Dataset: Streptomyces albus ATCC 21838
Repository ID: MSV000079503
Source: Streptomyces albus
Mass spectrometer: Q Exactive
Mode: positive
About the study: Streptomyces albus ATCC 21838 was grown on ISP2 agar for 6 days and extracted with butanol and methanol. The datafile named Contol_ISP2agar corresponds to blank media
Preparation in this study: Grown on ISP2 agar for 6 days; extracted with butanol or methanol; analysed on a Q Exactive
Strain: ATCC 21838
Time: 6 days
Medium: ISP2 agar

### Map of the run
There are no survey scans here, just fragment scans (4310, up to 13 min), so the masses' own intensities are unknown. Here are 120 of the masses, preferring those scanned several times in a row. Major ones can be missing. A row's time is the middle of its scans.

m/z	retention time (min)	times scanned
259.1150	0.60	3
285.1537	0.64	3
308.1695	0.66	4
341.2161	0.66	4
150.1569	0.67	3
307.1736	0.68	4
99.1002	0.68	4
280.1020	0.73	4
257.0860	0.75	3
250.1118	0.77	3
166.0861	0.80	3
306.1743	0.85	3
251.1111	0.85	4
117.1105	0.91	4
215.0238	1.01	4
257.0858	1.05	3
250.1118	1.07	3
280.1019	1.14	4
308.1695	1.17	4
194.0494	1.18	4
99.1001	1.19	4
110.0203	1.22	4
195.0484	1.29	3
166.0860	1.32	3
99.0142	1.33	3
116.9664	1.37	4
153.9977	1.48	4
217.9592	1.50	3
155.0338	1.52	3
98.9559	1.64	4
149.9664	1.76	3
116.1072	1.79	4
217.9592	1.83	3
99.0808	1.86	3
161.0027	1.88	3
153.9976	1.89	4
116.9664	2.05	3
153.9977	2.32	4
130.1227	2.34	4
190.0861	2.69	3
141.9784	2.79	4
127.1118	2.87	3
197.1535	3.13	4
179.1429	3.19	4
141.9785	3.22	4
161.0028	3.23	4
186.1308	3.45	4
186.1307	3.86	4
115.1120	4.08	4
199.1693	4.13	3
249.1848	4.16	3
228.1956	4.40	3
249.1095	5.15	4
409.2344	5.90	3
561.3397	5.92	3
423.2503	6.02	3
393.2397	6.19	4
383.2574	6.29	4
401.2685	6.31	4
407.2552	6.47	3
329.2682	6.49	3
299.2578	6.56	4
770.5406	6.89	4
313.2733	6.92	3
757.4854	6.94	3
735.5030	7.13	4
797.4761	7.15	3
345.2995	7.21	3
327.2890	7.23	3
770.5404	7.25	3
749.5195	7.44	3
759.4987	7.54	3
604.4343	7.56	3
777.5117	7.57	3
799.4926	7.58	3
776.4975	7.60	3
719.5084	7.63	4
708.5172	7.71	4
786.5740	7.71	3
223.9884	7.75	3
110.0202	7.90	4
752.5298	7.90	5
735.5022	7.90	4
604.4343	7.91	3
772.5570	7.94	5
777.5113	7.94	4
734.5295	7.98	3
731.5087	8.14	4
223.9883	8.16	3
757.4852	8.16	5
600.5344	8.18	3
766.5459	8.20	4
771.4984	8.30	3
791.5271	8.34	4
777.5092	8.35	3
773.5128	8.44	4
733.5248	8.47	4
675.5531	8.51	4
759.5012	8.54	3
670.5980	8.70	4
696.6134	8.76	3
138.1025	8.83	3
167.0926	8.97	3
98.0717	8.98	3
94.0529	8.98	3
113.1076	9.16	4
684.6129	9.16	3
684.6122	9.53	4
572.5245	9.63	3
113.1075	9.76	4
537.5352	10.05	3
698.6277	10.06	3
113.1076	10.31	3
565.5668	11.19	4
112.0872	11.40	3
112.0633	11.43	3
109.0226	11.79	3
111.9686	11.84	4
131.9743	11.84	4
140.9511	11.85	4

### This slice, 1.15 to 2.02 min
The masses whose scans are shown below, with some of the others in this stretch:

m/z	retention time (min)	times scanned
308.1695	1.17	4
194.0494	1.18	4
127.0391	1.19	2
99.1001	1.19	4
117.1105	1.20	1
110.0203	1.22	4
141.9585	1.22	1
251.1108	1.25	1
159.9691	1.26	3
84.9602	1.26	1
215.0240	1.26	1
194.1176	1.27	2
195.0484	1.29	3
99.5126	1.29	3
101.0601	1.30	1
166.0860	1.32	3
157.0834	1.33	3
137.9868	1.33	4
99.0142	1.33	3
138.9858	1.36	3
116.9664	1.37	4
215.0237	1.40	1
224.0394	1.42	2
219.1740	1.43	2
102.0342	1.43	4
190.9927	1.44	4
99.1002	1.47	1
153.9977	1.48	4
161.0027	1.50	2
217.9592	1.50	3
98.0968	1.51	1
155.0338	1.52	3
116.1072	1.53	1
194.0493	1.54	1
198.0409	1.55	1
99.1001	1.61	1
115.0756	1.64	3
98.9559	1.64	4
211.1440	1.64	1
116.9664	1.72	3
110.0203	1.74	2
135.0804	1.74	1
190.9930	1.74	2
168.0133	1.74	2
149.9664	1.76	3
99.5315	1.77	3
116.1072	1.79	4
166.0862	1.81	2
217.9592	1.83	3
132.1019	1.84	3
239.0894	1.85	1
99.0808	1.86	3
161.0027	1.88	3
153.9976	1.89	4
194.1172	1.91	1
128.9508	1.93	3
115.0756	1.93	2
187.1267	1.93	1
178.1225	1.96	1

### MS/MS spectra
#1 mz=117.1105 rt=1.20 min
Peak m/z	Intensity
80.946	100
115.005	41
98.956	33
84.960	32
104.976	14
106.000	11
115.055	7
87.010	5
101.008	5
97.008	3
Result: Likely inorganic or metal-containing ion.

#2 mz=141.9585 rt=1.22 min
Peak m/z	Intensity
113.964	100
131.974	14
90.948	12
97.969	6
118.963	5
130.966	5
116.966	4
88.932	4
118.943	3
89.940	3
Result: Likely inorganic or metal-containing ion.

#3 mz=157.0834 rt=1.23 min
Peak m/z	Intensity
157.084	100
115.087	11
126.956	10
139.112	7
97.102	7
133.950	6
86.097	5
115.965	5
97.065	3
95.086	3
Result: By mass alone: 115.087 C5H11N2O+.

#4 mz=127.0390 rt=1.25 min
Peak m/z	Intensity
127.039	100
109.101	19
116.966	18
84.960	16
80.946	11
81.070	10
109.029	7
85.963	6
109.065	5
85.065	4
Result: Ion formula C6H7O3+; adduct and structure open. This scan alone may not settle the call.

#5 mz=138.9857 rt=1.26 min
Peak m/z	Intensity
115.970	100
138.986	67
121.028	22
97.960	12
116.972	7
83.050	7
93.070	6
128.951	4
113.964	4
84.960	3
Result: No annotation.

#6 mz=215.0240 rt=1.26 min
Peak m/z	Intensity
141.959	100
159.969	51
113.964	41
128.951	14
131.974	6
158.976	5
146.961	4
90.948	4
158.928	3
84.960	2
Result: Likely inorganic or metal-containing ion.

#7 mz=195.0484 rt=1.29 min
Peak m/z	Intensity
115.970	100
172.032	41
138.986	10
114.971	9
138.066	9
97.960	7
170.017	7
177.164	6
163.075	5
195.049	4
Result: Neutral losses: C4H8 to 138.986.

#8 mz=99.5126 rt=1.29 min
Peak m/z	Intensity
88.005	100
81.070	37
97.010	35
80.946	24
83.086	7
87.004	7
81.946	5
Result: No confident match or formula.

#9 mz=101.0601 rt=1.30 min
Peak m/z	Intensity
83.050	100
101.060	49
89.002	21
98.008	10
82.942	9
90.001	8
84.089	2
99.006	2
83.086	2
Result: Likely formula C5H8O2 ([M+H]+, ion C5H9O2+).
Peak formulas, by exact mass:
  83.050 = C5H7O+
  101.060 = C5H9O2+ precursor
Candidates for C5H8O2 [M+H]+, with the chance of each:
  Glutaraldehyde, O=CCCCC=O (0.14)
  3,3-Dimethylacrylic acid, CC(C)=CC(=O)O (0.03)
  something else (0.83)

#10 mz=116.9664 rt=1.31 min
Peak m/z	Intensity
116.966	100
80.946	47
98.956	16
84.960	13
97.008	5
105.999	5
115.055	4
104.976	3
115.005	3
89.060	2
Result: Likely inorganic or metal-containing ion.

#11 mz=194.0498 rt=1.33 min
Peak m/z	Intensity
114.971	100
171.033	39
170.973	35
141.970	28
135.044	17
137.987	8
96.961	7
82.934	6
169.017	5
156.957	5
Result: Reads as iron adduct ion (FeC8H14N2+).

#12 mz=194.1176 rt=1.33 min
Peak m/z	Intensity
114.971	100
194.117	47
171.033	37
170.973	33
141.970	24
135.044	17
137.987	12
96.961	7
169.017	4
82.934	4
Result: Tentative composition C11H16NO2+. Much of the strong signal is not assigned to this ion.

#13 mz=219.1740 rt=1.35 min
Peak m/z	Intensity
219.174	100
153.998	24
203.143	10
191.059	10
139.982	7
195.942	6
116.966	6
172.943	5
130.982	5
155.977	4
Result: Unassigned.

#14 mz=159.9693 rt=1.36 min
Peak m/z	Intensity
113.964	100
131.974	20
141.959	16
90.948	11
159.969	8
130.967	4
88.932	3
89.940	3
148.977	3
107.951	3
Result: Likely inorganic or metal-containing ion.

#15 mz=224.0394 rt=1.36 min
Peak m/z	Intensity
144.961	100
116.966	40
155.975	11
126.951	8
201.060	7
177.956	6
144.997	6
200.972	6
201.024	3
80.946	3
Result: Likely inorganic or metal-containing ion.

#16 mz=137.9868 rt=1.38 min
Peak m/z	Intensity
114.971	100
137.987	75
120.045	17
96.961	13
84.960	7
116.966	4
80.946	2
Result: Likely inorganic or metal-containing ion.

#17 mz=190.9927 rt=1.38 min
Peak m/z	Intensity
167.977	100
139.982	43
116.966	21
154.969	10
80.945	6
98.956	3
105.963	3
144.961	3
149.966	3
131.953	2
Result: Likely inorganic or metal-containing ion.

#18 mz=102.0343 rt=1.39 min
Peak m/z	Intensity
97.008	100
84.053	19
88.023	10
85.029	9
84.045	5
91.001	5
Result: Unknown.

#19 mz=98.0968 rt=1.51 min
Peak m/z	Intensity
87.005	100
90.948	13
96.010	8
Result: Tentative composition C6H12N+. Much of the strong signal is not assigned to this ion.

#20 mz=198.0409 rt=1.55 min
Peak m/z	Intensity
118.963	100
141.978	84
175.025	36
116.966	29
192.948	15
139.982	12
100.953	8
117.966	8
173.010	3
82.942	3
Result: Likely inorganic or metal-containing ion.

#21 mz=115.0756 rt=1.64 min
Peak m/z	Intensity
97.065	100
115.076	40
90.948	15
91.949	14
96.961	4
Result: Likely formula C6H10O2 ([M+H]+, ion C6H11O2+).
Peak formulas, by exact mass:
  97.065 = C6H9O+
  115.076 = C6H11O2+ precursor
Candidates for C6H10O2 [M+H]+, with the chance of each:
  2-Hexenoic acid, CCCC=CC(=O)O (0.13)
  Hexane-2,5-dione, CC(=O)CCC(C)=O (0.07)
  4-Methyl-2-pentenoic acid, CC(C)C=CC(=O)O (0.04)
  5-Hexanolide, CC1CCCC(=O)O1 (0.04)
  Cyclopentanecarboxylic acid, O=C(O)C1CCCC1 (0.03)
  something else (0.69)

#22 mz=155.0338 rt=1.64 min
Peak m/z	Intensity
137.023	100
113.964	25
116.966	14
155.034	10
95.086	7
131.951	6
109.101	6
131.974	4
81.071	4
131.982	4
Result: Likely formula C7H6O4 ([M+H]+, ion C7H7O4+). Likely class: Benzene and substituted derivatives.
Peak formulas, by exact mass:
  137.023 = C7H5O3+
  155.034 = C7H7O4+ precursor
Candidates for C7H6O4 [M+H]+, with the chance of each:
  2,5-dihydroxybenzoic acid, O=C(O)c1cc(O)ccc1O (0.15)
  2,3-Dihydroxybenzoic acid, O=C(O)c1cccc(O)c1O (0.12)
  2,6-Dihydroxybenzoic acid, O=C(O)c1c(O)cccc1O (0.06)
  2,4-Dihydroxybenzoic acid, O=C(O)c1ccc(O)cc1O (0.06)
  something else (0.61)

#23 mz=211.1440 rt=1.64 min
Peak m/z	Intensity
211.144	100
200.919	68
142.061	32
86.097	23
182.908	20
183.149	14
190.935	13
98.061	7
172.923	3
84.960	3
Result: Likely formula C11H18N2O2 ([M+H]+, ion C11H19N2O2+).

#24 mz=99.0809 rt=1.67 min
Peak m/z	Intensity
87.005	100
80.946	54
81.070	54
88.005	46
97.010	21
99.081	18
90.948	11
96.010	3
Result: Neutral losses: H2O to 81.070. By mass alone: 81.070 C6H9+.

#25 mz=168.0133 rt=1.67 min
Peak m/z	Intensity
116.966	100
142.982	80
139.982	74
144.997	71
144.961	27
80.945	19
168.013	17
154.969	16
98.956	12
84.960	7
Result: Likely inorganic or metal-containing ion.

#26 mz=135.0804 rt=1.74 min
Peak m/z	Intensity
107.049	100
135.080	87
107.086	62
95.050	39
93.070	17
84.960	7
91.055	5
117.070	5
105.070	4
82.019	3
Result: Ion formula C9H11O+; adduct and structure open. Likely class: Phenol ethers.
Peak formulas, by exact mass:
  91.055 = C7H7+
  93.070 = C7H9+
  95.050 = C6H7O+
  105.070 = C8H9+
  107.049 = C7H7O+
  107.086 = C8H11+
  117.070 = C9H9+
  135.080 = C9H11O+ precursor

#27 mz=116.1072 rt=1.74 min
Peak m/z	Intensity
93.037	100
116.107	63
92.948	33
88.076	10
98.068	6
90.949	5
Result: Neutral losses: C2H4 to 88.076. By mass alone: 88.076 C4H10NO+.

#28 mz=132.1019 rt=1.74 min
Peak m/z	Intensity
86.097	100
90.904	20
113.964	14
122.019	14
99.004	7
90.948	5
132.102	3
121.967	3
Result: Likely formula C6H13NO2 ([M+H]+, ion C6H14NO2+). Likely class: Carboxylic acids and derivatives.
Peak formulas, by exact mass:
  86.097 = C5H12N+
  132.102 = C6H14NO2+ precursor
Candidates for C6H13NO2 [M+H]+, with the chance of each:
  Leucine, CC(C)CC(N)C(=O)O (0.32)
  Isoleucine, CCC(C)C(N)C(=O)O (0.10)
  something else (0.58)

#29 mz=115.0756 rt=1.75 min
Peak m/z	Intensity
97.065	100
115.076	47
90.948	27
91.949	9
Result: Likely formula C6H10O2 ([M+H]+, ion C6H11O2+).
Peak formulas, by exact mass:
  97.065 = C6H9O+
  115.076 = C6H11O2+ precursor
Candidates for C6H10O2 [M+H]+, with the chance of each:
  2-Hexenoic acid, CCCC=CC(=O)O (0.13)
  Hexane-2,5-dione, CC(=O)CCC(C)=O (0.07)
  4-Methyl-2-pentenoic acid, CC(C)C=CC(=O)O (0.04)
  5-Hexanolide, CC1CCCC(=O)O1 (0.04)
  Cyclopentanecarboxylic acid, O=C(O)C1CCCC1 (0.03)
  something else (0.69)

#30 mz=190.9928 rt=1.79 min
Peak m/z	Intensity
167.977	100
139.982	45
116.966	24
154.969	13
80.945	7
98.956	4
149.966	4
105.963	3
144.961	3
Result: Likely inorganic or metal-containing ion.

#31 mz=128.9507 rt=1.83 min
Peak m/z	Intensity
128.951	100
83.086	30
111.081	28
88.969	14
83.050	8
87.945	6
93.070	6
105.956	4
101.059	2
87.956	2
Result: Not annotated.

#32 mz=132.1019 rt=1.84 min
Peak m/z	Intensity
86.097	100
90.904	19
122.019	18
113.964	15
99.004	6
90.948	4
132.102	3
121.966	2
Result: Likely formula C6H13NO2 ([M+H]+, ion C6H14NO2+). Likely class: Carboxylic acids and derivatives.
Peak formulas, by exact mass:
  86.097 = C5H12N+
  132.102 = C6H14NO2+ precursor
Candidates for C6H13NO2 [M+H]+, with the chance of each:
  Leucine, CC(C)CC(N)C(=O)O (0.32)
  Isoleucine, CCC(C)C(N)C(=O)O (0.10)
  something else (0.58)

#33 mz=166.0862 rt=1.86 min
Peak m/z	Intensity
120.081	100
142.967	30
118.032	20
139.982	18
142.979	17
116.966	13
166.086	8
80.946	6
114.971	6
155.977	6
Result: Ion formula C9H12NO2+; adduct and structure open.
Peak formulas, by exact mass:
  120.081 = C8H10N+
  166.086 = C9H12NO2+ precursor
Candidates, with the chance of each:
  Cinnamic acid, O=C(O)C=Cc1ccccc1 as [M+NH4]+ (0.23)
  Phenylalanine, NC(Cc1ccccc1)C(=O)O as [M+H]+ (0.07)
  something else (0.70)

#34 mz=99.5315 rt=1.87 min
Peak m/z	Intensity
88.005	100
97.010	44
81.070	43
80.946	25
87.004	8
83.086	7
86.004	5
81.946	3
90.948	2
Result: No annotation.

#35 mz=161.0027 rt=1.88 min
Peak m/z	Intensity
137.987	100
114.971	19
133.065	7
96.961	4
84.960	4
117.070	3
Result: Likely inorganic or metal-containing ion.

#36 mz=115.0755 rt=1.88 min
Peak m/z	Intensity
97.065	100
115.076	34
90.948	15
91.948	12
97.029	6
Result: Likely formula C6H10O2 ([M+H]+, ion C6H11O2+).
Peak formulas, by exact mass:
  97.065 = C6H9O+
  115.076 = C6H11O2+ precursor
Candidates for C6H10O2 [M+H]+, with the chance of each:
  2-Hexenoic acid, CCCC=CC(=O)O (0.13)
  Hexane-2,5-dione, CC(=O)CCC(C)=O (0.07)
  4-Methyl-2-pentenoic acid, CC(C)C=CC(=O)O (0.04)
  5-Hexanolide, CC1CCCC(=O)O1 (0.04)
  Cyclopentanecarboxylic acid, O=C(O)C1CCCC1 (0.03)
  something else (0.69)

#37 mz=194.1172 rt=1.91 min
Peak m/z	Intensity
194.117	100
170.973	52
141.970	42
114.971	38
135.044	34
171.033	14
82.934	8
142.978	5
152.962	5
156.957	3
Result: Tentative composition C11H16NO2+. Much of the strong signal is not assigned to this ion.

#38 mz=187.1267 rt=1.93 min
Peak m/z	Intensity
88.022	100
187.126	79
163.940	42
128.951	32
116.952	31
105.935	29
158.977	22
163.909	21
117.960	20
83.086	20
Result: Tentative composition C9H19N2S+. This spectrum alone may not be enough to confirm it. Much of the strong signal is not assigned to this ion.

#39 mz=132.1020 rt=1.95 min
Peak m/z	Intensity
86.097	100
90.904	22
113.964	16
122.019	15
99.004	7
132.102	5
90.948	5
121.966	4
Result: Likely formula C6H13NO2 ([M+H]+, ion C6H14NO2+). Likely class: Carboxylic acids and derivatives.
Peak formulas, by exact mass:
  86.097 = C5H12N+
  132.102 = C6H14NO2+ precursor
Candidates for C6H13NO2 [M+H]+, with the chance of each:
  Leucine, CC(C)CC(N)C(=O)O (0.32)
  Isoleucine, CCC(C)C(N)C(=O)O (0.10)
  something else (0.58)

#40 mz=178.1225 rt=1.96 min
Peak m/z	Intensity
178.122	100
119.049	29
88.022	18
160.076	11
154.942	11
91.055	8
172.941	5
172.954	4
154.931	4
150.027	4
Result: Ion formula C11H16NO+; adduct and structure open.

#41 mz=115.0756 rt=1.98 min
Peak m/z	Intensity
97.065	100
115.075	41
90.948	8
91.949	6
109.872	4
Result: Likely formula C6H10O2 ([M+H]+, ion C6H11O2+).
Peak formulas, by exact mass:
  97.065 = C6H9O+
  115.075 = C6H11O2+ precursor
Candidates for C6H10O2 [M+H]+, with the chance of each:
  2-Hexenoic acid, CCCC=CC(=O)O (0.13)
  Hexane-2,5-dione, CC(=O)CCC(C)=O (0.07)
  4-Methyl-2-pentenoic acid, CC(C)C=CC(=O)O (0.04)
  5-Hexanolide, CC1CCCC(=O)O1 (0.04)
  Cyclopentanecarboxylic acid, O=C(O)C1CCCC1 (0.03)
  something else (0.69)

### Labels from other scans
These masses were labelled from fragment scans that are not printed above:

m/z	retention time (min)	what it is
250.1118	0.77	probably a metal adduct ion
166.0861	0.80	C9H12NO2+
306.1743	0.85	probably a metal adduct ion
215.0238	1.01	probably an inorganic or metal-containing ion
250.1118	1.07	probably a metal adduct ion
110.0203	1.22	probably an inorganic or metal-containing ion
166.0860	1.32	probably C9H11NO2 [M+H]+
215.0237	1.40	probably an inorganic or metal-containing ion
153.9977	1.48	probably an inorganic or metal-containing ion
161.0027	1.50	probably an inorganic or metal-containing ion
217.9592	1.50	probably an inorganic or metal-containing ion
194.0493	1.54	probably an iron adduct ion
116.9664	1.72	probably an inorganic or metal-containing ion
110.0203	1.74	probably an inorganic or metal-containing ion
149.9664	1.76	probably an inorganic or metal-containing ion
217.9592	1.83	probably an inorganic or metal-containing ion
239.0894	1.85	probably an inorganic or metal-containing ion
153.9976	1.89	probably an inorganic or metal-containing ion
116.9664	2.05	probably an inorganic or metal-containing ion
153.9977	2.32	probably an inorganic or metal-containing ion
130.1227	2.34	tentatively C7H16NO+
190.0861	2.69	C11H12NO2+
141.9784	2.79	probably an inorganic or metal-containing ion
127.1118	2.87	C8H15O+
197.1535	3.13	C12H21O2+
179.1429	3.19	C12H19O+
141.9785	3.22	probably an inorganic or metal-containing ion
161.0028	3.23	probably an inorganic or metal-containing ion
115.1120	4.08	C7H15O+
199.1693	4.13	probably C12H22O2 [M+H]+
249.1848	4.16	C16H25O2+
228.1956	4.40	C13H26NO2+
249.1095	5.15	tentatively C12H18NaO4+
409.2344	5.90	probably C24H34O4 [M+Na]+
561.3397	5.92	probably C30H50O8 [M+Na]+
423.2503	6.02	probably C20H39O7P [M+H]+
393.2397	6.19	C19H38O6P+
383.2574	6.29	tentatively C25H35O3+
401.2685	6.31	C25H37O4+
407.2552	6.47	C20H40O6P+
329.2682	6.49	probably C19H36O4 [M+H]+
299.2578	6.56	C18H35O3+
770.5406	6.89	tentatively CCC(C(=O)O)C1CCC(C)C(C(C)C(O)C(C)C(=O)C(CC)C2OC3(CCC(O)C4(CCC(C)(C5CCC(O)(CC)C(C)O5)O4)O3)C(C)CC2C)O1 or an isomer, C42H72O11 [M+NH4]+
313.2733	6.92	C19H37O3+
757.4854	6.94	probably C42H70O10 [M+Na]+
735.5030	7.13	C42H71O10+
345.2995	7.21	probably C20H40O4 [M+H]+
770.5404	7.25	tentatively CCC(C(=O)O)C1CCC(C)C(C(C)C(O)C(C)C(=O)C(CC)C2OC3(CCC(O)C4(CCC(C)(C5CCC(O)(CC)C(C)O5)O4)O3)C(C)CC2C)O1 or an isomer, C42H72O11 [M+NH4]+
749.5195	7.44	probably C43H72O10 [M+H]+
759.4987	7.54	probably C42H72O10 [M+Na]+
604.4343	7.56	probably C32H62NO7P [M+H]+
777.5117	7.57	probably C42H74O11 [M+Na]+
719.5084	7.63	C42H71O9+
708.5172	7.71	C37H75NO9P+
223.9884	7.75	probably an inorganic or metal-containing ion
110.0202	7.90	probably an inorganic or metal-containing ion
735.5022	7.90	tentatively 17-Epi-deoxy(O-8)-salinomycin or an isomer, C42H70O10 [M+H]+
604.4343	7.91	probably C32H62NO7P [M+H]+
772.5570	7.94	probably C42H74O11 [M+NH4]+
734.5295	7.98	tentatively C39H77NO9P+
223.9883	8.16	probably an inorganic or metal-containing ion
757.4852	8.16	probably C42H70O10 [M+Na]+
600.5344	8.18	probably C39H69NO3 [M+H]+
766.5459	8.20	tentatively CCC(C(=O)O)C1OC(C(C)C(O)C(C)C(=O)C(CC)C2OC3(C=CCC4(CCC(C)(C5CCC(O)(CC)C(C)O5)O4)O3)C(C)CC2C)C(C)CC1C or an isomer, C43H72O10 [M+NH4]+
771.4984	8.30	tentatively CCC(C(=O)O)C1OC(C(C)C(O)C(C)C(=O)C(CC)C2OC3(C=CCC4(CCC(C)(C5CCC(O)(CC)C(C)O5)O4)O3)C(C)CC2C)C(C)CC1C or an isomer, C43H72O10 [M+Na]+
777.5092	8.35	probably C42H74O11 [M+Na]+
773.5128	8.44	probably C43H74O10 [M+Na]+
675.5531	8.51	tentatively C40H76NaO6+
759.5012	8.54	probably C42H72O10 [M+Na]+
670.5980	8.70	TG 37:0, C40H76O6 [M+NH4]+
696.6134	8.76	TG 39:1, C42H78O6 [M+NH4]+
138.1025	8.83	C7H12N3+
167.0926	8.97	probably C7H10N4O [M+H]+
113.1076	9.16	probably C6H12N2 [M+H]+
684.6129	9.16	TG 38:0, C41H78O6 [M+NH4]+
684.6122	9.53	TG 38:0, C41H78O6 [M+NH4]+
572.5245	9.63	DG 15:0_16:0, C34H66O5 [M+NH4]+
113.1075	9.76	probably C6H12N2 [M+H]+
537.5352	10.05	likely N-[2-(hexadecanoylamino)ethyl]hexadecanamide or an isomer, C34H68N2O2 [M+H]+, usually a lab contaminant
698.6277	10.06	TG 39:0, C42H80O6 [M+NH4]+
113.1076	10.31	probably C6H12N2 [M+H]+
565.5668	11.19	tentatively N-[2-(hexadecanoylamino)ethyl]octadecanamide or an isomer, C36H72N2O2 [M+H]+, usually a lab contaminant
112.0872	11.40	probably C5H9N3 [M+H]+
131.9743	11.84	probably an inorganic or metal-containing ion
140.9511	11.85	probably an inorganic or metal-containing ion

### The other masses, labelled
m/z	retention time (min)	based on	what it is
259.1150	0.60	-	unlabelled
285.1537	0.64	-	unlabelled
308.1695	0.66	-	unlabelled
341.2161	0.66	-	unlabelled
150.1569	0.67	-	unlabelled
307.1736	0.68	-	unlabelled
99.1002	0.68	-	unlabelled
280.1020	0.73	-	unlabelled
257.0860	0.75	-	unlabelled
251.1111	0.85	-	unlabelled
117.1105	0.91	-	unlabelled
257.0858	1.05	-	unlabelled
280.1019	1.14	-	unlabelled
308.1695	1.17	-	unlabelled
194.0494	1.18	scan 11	probably an iron adduct ion
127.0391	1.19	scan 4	probably C6H7O3+
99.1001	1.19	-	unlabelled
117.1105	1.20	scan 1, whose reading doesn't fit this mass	unlabelled
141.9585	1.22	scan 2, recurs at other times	probably an inorganic or metal-containing ion (perhaps background, or a peak's tail)
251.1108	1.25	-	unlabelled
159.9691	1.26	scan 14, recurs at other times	probably an inorganic or metal-containing ion (perhaps background, or a peak's tail)
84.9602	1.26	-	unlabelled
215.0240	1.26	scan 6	probably an inorganic or metal-containing ion
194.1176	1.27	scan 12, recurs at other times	tentatively C11H16NO2+ (the spectrum may be mixed) (perhaps background, or a peak's tail)
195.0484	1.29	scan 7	unlabelled
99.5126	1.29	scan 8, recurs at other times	unlabelled (perhaps background, or a peak's tail)
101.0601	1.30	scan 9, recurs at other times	probably C5H8O2 [M+H]+ (perhaps background, or a peak's tail)
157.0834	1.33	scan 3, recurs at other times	unlabelled (perhaps background, or a peak's tail)
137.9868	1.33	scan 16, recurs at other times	probably an inorganic or metal-containing ion (perhaps background, or a peak's tail)
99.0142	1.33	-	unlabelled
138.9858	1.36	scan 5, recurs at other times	unlabelled (perhaps background, or a peak's tail)
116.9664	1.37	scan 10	probably an inorganic or metal-containing ion
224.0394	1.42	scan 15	probably an inorganic or metal-containing ion
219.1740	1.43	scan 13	unlabelled
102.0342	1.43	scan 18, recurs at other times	unlabelled (perhaps background, or a peak's tail)
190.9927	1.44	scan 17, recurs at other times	probably an inorganic or metal-containing ion (perhaps background, or a peak's tail)
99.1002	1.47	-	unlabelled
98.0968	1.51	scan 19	tentatively C6H12N+ (the spectrum may be mixed)
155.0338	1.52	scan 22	probably C7H6O4 [M+H]+
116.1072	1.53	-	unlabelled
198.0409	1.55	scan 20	probably an inorganic or metal-containing ion
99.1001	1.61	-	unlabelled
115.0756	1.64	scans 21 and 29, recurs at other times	probably C6H10O2 [M+H]+ (perhaps background, or a peak's tail)
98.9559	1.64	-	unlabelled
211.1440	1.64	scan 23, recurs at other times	probably C11H18N2O2 [M+H]+ (perhaps background, or a peak's tail)
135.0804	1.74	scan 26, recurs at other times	C9H11O+ (perhaps background, or a peak's tail)
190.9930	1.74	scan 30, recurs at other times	probably an inorganic or metal-containing ion (perhaps background, or a peak's tail)
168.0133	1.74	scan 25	probably an inorganic or metal-containing ion
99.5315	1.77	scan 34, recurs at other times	unlabelled (perhaps background, or a peak's tail)
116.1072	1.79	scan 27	unlabelled
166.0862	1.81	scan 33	C9H12NO2+
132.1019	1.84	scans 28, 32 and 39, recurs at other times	probably C6H13NO2 [M+H]+ (perhaps background, or a peak's tail)
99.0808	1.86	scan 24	unlabelled
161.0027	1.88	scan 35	probably an inorganic or metal-containing ion
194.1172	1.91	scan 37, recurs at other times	tentatively C11H16NO2+ (the spectrum may be mixed) (perhaps background, or a peak's tail)
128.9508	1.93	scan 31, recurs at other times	unlabelled (perhaps background, or a peak's tail)
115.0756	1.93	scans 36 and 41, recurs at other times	probably C6H10O2 [M+H]+ (perhaps background, or a peak's tail)
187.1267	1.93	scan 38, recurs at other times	tentatively C9H19N2S+ (the spectrum may be mixed) (perhaps background, or a peak's tail)
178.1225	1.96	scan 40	probably C11H16NO+
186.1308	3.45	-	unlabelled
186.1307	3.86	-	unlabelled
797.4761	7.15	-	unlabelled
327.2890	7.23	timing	probably [M+H-H2O]+ of the molecule that gives 345.2995 (C20H40O4)
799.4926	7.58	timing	probably [M+2Na-H]+ of the molecule that gives 777.5117 (C42H74O11)
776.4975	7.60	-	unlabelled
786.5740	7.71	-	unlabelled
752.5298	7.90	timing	probably [M+NH4]+ of the molecule that gives 735.5022 (tentatively 17-Epi-deoxy(O-8)-salinomycin or an isomer)
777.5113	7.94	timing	probably [M+Na]+ of the molecule that gives 772.5570 (C42H74O11)
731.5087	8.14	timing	probably [M+H-H2O]+ of the molecule that gives 766.5459 (C43H72O10)
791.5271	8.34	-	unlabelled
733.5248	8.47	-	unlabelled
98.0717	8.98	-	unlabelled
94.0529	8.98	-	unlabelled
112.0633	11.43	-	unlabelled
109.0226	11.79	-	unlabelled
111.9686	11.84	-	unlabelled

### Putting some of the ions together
- At 7.21 min, 2 masses probably come from one molecule, C20H40O4: 345.2995 [M+H]+ and 327.2890 [M+H-H2O]+.
- At 7.57 min, 2 masses probably come from one molecule, C42H74O11: 777.5117 [M+Na]+ and 799.4926 [M+2Na-H]+.
- At 7.90 min, 2 masses probably come from one molecule, tentatively 17-Epi-deoxy(O-8)-salinomycin or an isomer (C42H70O10): 735.5022 [M+H]+ and 752.5298 [M+NH4]+.
- At 7.94 min, 2 masses probably come from one molecule, C42H74O11: 772.5570 [M+NH4]+ and 777.5113 [M+Na]+.
- At 8.20 min, 2 masses probably come from one molecule, tentatively CCC(C(=O)O)C1OC(C(C)C(O)C(C)C(=O)C(CC)C2OC3(C=CCC4(CCC(C)(C5CCC(O)(CC)C(C)O5)O4)O3)C(C)CC2C)C(C)CC1C or an isomer (C43H72O10): 766.5459 [M+NH4]+ and 731.5087 [M+H-H2O]+.